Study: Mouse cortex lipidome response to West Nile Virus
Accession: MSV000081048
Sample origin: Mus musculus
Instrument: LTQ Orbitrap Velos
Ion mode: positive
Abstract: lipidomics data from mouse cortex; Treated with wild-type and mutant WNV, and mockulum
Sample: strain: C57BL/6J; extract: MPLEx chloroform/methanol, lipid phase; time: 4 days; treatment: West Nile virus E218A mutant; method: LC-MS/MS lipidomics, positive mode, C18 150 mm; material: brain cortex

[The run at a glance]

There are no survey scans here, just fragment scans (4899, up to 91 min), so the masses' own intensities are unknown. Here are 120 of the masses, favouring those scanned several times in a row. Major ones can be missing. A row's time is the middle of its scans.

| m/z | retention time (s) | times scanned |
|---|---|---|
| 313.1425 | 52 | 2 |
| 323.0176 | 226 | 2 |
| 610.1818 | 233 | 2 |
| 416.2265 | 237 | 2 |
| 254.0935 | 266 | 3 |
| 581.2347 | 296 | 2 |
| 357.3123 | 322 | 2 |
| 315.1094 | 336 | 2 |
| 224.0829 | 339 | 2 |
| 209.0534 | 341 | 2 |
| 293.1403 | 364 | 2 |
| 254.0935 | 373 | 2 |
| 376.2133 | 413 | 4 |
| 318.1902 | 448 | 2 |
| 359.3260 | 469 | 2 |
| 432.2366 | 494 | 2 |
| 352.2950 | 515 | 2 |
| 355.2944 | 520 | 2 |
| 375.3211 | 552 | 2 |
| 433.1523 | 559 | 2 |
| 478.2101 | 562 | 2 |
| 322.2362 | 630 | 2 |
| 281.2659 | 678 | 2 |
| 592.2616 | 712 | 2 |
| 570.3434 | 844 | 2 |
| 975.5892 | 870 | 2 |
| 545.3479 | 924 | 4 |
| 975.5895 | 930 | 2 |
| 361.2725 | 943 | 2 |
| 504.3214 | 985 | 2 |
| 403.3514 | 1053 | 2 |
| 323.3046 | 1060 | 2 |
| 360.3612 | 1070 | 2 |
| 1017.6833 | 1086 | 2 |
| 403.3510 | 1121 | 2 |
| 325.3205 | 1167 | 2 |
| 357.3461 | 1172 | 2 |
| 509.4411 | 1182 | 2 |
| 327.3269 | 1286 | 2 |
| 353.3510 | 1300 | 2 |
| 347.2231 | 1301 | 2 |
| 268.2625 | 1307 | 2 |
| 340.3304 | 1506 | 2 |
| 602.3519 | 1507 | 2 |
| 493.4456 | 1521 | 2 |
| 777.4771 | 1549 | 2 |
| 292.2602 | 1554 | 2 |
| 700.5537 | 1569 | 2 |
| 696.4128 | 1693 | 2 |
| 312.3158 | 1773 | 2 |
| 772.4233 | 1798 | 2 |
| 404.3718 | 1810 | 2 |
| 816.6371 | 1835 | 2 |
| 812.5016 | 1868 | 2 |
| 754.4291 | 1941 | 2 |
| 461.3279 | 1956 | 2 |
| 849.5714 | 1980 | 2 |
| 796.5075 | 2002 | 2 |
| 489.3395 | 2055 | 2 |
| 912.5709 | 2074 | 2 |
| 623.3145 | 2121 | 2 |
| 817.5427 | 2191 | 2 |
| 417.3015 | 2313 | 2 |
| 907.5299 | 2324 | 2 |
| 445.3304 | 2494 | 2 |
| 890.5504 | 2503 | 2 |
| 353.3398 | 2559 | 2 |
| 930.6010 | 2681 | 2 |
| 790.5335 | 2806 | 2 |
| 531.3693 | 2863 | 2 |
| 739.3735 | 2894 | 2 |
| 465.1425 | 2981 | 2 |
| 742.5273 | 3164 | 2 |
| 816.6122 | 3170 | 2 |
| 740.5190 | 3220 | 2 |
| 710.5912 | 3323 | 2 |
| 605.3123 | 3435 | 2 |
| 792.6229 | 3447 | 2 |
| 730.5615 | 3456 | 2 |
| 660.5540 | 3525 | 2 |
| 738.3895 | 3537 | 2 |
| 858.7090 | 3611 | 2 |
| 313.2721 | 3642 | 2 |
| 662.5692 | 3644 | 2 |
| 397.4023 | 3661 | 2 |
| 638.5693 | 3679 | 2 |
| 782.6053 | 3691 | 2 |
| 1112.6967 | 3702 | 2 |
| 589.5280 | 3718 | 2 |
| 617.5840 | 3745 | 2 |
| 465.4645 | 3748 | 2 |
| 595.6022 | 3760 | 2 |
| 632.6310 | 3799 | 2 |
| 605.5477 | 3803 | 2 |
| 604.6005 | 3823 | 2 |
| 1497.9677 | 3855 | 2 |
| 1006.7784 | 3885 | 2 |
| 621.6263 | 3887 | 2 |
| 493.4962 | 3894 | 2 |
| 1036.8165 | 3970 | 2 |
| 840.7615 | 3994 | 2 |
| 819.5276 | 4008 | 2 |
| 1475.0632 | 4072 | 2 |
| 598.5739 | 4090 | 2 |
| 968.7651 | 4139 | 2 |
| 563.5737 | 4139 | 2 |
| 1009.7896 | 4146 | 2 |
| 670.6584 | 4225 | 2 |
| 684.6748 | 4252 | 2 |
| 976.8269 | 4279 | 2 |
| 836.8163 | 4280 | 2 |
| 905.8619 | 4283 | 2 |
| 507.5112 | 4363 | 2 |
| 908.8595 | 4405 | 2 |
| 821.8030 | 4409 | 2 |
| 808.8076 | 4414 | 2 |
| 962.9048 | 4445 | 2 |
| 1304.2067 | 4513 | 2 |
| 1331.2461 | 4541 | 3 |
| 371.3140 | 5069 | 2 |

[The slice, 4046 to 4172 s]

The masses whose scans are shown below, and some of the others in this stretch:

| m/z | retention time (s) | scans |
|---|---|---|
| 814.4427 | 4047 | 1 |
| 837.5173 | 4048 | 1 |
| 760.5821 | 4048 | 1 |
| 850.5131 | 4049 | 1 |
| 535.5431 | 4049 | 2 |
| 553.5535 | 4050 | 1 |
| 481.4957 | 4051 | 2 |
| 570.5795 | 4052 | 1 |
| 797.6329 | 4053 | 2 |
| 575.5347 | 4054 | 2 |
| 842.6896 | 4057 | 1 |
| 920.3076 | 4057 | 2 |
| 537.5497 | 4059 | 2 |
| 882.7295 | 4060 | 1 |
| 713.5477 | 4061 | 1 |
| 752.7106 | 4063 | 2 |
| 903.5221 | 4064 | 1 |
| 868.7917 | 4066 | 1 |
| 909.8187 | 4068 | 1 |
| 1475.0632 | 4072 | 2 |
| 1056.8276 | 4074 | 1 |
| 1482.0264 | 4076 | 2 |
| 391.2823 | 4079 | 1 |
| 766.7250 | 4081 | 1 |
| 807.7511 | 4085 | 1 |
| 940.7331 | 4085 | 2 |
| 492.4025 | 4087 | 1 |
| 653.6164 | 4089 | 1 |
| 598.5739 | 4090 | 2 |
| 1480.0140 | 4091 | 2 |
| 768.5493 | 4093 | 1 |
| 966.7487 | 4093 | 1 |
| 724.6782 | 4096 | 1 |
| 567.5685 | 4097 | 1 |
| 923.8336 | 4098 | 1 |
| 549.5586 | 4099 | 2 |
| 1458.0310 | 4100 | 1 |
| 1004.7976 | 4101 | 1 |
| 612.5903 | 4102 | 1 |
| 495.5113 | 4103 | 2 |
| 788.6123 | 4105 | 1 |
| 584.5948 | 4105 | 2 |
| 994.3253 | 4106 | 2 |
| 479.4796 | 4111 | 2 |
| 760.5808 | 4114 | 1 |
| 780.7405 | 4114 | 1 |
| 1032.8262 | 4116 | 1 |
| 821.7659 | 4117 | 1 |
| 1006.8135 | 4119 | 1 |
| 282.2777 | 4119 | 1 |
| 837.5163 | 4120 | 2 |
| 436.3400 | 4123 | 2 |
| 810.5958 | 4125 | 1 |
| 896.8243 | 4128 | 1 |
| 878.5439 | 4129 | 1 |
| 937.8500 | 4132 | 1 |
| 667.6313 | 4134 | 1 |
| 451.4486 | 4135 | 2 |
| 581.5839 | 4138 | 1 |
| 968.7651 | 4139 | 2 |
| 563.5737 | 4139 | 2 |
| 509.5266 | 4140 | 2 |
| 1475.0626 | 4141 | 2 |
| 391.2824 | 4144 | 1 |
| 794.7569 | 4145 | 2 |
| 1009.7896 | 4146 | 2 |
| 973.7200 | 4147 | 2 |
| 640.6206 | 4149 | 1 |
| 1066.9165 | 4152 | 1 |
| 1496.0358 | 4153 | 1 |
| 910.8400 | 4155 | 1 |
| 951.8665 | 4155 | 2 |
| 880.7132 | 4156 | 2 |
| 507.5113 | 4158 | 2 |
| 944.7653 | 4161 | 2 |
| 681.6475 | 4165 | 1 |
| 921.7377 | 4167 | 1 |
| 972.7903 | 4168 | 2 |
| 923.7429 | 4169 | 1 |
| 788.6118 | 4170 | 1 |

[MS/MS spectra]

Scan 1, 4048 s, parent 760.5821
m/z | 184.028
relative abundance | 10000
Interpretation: The ion is C42H83NO8P+. Class: Glycerophospholipids.
Fragment ions: m/z 184.028 C8H9O3P+•

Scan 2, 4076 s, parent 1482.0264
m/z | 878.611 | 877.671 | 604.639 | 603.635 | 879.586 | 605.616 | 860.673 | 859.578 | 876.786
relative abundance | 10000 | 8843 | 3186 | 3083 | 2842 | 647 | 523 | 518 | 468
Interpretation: Tentative composition C81H150NaO17P2+. What was isolated is the M+2 isotope of that ion.

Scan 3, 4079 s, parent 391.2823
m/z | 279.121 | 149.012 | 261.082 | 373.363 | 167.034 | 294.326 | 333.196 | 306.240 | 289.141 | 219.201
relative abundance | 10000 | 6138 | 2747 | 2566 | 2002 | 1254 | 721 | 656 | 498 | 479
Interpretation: Tentative composition C24H39O4+. Some main peaks are unassigned, so the spectrum may be mixed.

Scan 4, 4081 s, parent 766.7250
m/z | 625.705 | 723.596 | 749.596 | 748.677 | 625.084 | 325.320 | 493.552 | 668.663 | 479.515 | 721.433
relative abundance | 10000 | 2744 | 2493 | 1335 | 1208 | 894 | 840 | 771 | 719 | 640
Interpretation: Tentative composition C48H96NO5+.

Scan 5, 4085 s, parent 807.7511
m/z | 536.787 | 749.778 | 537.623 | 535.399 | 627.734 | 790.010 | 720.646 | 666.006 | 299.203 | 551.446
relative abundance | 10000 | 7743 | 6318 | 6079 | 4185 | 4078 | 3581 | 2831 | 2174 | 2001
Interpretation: Tentative composition C50H99N2O5+.

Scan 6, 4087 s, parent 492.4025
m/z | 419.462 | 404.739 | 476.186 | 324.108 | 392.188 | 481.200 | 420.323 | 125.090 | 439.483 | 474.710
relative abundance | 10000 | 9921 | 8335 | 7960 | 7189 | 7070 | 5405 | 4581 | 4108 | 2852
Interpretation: Tentative composition C30H54NO4+. A better scan would help confirm this.

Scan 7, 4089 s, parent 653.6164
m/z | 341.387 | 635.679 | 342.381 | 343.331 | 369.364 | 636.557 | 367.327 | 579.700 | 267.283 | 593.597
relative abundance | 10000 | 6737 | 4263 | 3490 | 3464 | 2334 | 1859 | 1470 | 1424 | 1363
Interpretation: Tentative composition C40H81N2O4+.

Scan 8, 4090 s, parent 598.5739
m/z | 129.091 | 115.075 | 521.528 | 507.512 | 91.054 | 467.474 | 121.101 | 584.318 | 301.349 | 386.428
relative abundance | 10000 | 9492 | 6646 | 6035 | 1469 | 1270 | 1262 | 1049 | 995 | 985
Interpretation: Tentative composition C37H76NO4+.
Fragment ions: m/z 521.528 C35H69O2+ (C2H7NO2 lost); m/z 507.512 C34H67O2+ (C3H9NO2 lost); m/z 129.091 C7H13O2+; m/z 121.101 C9H13+; m/z 115.075 C6H11O2+; m/z 91.054 C7H7+

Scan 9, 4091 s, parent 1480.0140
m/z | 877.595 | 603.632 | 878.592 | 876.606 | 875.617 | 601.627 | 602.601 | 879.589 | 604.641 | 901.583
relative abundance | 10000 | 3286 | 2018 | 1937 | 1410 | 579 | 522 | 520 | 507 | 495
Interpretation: Tentative composition C81H150NaO17P2+. A better scan would help confirm this. Some main peaks are unassigned, so the spectrum may be mixed.

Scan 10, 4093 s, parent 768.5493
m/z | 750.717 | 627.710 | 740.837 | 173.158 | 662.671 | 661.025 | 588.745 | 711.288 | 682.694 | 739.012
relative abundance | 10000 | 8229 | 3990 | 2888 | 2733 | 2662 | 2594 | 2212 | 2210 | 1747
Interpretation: Tentative composition C43H79NO8P+. A better scan would help confirm this.

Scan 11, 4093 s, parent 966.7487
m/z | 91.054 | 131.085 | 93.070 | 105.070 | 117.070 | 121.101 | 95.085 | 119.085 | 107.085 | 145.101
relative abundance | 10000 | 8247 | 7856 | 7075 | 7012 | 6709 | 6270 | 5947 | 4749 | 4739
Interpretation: Tentative composition C63H100NO6+.
Fragment ions: m/z 145.101 C11H13+; m/z 131.085 C10H11+; m/z 121.101 C9H13+; m/z 119.085 C9H11+; m/z 117.070 C9H9+; m/z 107.085 C8H11+; m/z 105.070 C8H9+; m/z 95.085 C7H11+; m/z 93.070 C7H9+; m/z 91.054 C7H7+

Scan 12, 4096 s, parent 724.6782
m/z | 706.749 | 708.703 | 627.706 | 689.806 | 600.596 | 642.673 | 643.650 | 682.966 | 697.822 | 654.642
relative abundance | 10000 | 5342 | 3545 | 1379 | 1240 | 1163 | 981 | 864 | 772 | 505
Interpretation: Tentative composition C45H90NO5+. A better scan would help confirm this. Some main peaks are unassigned, so the spectrum may be mixed.

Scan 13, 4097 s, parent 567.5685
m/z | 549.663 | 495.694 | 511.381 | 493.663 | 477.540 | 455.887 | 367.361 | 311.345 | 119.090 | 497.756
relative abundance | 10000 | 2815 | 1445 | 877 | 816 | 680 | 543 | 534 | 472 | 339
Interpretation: Reads as inorganic or metal-containing ion.

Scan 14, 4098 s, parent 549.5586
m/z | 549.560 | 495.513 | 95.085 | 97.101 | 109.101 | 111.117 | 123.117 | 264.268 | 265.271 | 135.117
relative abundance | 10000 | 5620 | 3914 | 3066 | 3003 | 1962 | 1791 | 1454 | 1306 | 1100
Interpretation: Tentative composition C37H73O2+. A better scan would help confirm this.
Fragment ions: m/z 549.560 C37H73O2+ (precursor); m/z 495.513 C33H67O2+ (C4H6 lost); m/z 135.117 C10H15+; m/z 123.117 C9H15+; m/z 111.117 C8H15+; m/z 109.101 C8H13+; m/z 97.101 C7H13+; m/z 95.085 C7H11+

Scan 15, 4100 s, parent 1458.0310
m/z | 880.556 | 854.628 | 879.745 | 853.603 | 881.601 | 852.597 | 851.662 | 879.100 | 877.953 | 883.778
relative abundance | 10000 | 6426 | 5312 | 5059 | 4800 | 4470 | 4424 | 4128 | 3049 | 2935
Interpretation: Tentative composition C81H151O17P2+. This ion alone may not settle the call. Some main peaks are unassigned, so the spectrum may be mixed.

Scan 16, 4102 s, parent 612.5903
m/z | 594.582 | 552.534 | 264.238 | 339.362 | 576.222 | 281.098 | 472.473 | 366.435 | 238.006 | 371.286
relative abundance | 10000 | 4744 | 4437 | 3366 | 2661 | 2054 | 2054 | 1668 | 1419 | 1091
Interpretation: The ion is C38H78NO4+.
Fragment ions: m/z 594.582 C38H76NO3+ (H2O lost); m/z 552.534 C35H70NO3+ (C3H8O lost); m/z 472.473 C29H62NO3+; m/z 339.362 C23H47O+

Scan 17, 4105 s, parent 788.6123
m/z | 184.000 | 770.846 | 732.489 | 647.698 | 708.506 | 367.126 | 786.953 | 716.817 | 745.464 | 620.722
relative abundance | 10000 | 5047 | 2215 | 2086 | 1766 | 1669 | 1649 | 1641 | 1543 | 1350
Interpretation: A weak lead: PC 36:1, C44H86NO8P, [M+H]+.

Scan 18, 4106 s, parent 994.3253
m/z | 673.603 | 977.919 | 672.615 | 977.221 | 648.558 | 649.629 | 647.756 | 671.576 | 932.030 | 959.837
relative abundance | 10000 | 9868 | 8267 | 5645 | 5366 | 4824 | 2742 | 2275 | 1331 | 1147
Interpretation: Reads as siloxane background ion. A better scan would help confirm this.

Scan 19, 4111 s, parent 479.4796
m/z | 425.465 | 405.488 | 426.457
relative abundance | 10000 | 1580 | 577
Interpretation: Tentative composition C32H63O2+. A better scan would help confirm this. Some main peaks are unassigned, so the spectrum may be mixed.

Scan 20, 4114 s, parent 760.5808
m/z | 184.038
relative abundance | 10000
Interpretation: A weak lead: PC 34:1, C42H82NO8P, [M+H]+. A better scan would help confirm this.
Fragment ions: m/z 184.038 C4H11NO5P+

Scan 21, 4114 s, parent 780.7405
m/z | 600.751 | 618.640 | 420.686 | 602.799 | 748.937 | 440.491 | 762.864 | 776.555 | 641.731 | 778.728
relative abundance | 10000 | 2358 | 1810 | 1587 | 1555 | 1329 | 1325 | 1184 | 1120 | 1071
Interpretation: Tentative composition C49H98NO5+.

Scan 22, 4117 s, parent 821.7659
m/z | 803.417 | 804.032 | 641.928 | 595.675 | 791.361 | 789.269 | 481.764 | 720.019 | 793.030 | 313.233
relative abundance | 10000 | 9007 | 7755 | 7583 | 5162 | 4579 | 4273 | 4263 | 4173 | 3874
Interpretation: Tentative composition C51H101N2O5+. This ion alone may not settle the call.

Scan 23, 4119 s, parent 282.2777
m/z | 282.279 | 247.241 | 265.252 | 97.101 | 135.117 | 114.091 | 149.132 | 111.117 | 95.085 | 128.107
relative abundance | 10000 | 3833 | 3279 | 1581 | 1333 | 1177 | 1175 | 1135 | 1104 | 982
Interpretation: A weak lead: FA 18:1 amide, C18H35NO, [M+H]+.
Fragment ions: m/z 282.279 C18H36NO+ (precursor); m/z 265.252 C18H33O+ (NH3 lost); m/z 247.241 C18H31+ (H2O + NH3 lost); m/z 149.132 C11H17+; m/z 135.117 C10H15+; m/z 128.107 C7H14NO+; m/z 114.091 C6H12NO+; m/z 111.117 C8H15+; m/z 97.101 C7H13+; m/z 95.085 C7H11+

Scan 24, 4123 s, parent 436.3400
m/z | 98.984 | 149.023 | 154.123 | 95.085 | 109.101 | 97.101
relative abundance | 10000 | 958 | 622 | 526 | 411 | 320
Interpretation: Tentative composition C26H46NO4+. A better scan would help confirm this. Some main peaks are unassigned, so the spectrum may be mixed.

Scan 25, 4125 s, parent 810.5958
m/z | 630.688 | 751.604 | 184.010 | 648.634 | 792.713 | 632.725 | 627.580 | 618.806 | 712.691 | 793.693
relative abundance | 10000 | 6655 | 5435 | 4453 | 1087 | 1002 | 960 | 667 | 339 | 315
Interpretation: Tentative composition C46H85NO8P+.

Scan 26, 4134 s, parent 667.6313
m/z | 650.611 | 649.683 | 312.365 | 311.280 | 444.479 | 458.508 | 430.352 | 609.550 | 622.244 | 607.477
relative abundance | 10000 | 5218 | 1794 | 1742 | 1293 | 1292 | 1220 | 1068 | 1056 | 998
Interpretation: The ion is C41H83N2O4+. A better scan would help confirm this.

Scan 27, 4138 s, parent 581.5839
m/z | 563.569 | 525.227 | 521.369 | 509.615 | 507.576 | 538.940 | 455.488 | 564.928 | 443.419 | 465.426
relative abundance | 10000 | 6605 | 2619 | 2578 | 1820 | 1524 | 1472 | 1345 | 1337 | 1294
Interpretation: Tentative composition C38H77O3+. A better scan would help confirm this.

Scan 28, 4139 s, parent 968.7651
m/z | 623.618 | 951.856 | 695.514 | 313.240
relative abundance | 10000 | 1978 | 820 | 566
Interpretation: Tentative composition C63H102NO6+.

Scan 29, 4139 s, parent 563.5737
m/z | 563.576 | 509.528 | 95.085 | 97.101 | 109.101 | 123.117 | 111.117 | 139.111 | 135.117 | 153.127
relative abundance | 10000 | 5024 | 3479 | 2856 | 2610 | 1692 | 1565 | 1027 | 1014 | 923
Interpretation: Tentative composition C38H75O2+. This ion alone may not settle the call.
Fragment ions: m/z 563.576 C38H75O2+ (precursor); m/z 509.528 C34H69O2+ (C4H6 lost); m/z 153.127 C10H17O+; m/z 139.111 C9H15O+; m/z 135.117 C10H15+; m/z 123.117 C9H15+; m/z 111.117 C8H15+; m/z 109.101 C8H13+; m/z 97.101 C7H13+; m/z 95.085 C7H11+

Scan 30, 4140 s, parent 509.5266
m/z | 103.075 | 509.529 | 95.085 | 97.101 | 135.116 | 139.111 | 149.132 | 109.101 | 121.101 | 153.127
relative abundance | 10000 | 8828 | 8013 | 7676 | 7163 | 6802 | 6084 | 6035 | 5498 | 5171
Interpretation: [M+H]+ of C34H68O2; a weak lead is Methyl Tritriacontanoate, CCCCCCCCCCCCCCCCCCCCCCCCCCCCCCCCC(=O)OC or something close to it.
Chance of each structure for C34H68O2 [M+H]+: Methyl Tritriacontanoate, CCCCCCCCCCCCCCCCCCCCCCCCCCCCCCCCC(=O)OC, p=0.14; decyl tetracosanoate, CCCCCCCCCCCCCCCCCCCCCCCC(=O)OCCCCCCCCCC, p=0.08; octyl hexacosanoate, CCCCCCCCCCCCCCCCCCCCCCCCCC(=O)OCCCCCCCC, p=0.06; none of these, p=0.72
Fragment ions: m/z 509.529 C34H69O2+ (precursor); m/z 153.127 C10H17O+; m/z 149.132 C11H17+; m/z 139.111 C9H15O+; m/z 135.116 C10H15+; m/z 121.101 C9H13+; m/z 109.101 C8H13+; m/z 103.075 C5H11O2+; m/z 97.101 C7H13+; m/z 95.085 C7H11+

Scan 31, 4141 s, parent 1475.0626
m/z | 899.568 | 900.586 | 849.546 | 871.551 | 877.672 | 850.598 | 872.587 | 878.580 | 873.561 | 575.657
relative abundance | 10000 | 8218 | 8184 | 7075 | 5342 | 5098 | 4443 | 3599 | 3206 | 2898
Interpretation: Tentative composition C81H154NO17P2+. Some main peaks are unassigned, so the spectrum may be mixed.

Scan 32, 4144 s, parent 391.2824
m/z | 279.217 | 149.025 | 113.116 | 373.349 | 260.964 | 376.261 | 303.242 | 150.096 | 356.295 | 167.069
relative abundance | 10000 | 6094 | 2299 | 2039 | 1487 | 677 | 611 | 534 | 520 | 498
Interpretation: Tentative composition C24H39O4+. A better scan would help confirm this. Some main peaks are unassigned, so the spectrum may be mixed.

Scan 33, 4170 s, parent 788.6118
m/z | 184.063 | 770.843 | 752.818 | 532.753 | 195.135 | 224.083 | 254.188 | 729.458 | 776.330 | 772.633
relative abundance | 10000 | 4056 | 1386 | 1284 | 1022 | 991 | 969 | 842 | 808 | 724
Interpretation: Tentative composition C44H87NO8P+. A better scan would help confirm this.

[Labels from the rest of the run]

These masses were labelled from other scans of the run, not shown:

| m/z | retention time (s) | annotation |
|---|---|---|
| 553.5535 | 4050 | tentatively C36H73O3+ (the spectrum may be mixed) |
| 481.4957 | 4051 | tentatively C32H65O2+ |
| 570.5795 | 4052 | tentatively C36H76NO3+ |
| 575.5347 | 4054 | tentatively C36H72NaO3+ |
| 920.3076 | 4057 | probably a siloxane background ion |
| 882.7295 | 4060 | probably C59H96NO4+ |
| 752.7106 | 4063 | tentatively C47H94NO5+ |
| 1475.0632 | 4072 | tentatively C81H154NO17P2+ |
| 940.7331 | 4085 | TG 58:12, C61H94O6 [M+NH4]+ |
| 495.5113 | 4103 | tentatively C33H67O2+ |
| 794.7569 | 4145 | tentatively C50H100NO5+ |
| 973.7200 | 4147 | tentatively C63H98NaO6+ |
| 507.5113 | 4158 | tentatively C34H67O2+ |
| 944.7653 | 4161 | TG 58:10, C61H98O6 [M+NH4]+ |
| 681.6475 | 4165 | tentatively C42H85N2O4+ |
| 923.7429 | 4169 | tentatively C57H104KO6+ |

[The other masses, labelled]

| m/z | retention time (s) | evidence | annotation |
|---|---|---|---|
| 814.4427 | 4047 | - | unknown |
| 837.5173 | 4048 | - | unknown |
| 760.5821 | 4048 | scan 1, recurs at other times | C42H83NO8P+ (perhaps background, or a peak's tail) |
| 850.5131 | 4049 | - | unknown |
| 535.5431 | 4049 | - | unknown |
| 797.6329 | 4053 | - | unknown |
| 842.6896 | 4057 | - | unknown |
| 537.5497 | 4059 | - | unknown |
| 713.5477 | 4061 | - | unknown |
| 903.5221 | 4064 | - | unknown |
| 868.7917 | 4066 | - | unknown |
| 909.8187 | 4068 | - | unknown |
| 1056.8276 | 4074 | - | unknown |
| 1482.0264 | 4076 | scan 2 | perhaps an isotope peak of C81H150NaO17P2+ |
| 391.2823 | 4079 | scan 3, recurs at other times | tentatively C24H39O4+ (the spectrum may be mixed) (perhaps background, or a peak's tail) |
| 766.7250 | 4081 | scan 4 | tentatively C48H96NO5+ |
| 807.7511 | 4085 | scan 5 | tentatively C50H99N2O5+ |
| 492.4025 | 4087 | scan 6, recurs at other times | tentatively C30H54NO4+ (perhaps background, or a peak's tail) |
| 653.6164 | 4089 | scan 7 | tentatively C40H81N2O4+ |
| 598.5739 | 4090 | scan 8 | tentatively C37H76NO4+ |
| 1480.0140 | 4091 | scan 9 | tentatively C81H150NaO17P2+ (the spectrum may be mixed) |
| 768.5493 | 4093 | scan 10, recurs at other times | tentatively C43H79NO8P+ (perhaps background, or a peak's tail) |
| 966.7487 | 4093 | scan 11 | tentatively C63H100NO6+ |
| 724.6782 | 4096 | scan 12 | tentatively C45H90NO5+ (the spectrum may be mixed) |
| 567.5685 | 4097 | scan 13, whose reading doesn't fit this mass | unknown |
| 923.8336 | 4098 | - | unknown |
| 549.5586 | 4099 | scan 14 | tentatively C37H73O2+ |
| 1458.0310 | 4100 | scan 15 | tentatively C81H151O17P2+ (the spectrum may be mixed) |
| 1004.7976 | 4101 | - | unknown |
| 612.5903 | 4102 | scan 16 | C38H78NO4+ |
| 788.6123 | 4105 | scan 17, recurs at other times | tentatively PC 36:1, C44H86NO8P [M+H]+ (perhaps background, or a peak's tail) |
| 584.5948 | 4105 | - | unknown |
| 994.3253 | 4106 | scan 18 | probably a siloxane background ion |
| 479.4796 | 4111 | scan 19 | tentatively C32H63O2+ (the spectrum may be mixed) |
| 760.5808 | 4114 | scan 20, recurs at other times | tentatively PC 34:1, C42H82NO8P [M+H]+ (perhaps background, or a peak's tail) |
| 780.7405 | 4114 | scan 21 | tentatively C49H98NO5+ |
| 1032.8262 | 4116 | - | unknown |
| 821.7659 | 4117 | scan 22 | tentatively C51H101N2O5+ |
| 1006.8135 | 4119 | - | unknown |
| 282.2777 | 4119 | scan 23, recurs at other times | tentatively FA 18:1 amide, C18H35NO [M+H]+, usually a lab contaminant (perhaps background, or a peak's tail) |
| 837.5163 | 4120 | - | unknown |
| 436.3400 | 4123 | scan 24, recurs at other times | tentatively C26H46NO4+ (the spectrum may be mixed) (perhaps background, or a peak's tail) |
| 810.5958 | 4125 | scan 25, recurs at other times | tentatively C46H85NO8P+ (perhaps background, or a peak's tail) |
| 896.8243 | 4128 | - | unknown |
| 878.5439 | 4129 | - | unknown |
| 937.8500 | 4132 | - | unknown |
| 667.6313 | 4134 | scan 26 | probably C41H83N2O4+ |
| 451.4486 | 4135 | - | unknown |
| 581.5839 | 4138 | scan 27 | tentatively C38H77O3+ |
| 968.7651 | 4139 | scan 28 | tentatively C63H102NO6+ |
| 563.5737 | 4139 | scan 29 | tentatively C38H75O2+ |
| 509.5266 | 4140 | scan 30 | tentatively Methyl Tritriacontanoate or an isomer, C34H68O2 [M+H]+ |
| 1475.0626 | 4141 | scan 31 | tentatively C81H154NO17P2+ (the spectrum may be mixed) |
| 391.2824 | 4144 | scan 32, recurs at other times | tentatively C24H39O4+ (the spectrum may be mixed) (perhaps background, or a peak's tail) |
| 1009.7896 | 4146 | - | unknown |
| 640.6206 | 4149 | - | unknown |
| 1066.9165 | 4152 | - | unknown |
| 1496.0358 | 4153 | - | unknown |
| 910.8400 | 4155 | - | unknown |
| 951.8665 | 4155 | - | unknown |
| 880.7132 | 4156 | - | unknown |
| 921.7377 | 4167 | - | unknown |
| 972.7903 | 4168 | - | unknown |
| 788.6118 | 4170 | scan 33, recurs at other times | tentatively C44H87NO8P+ (perhaps background, or a peak's tail) |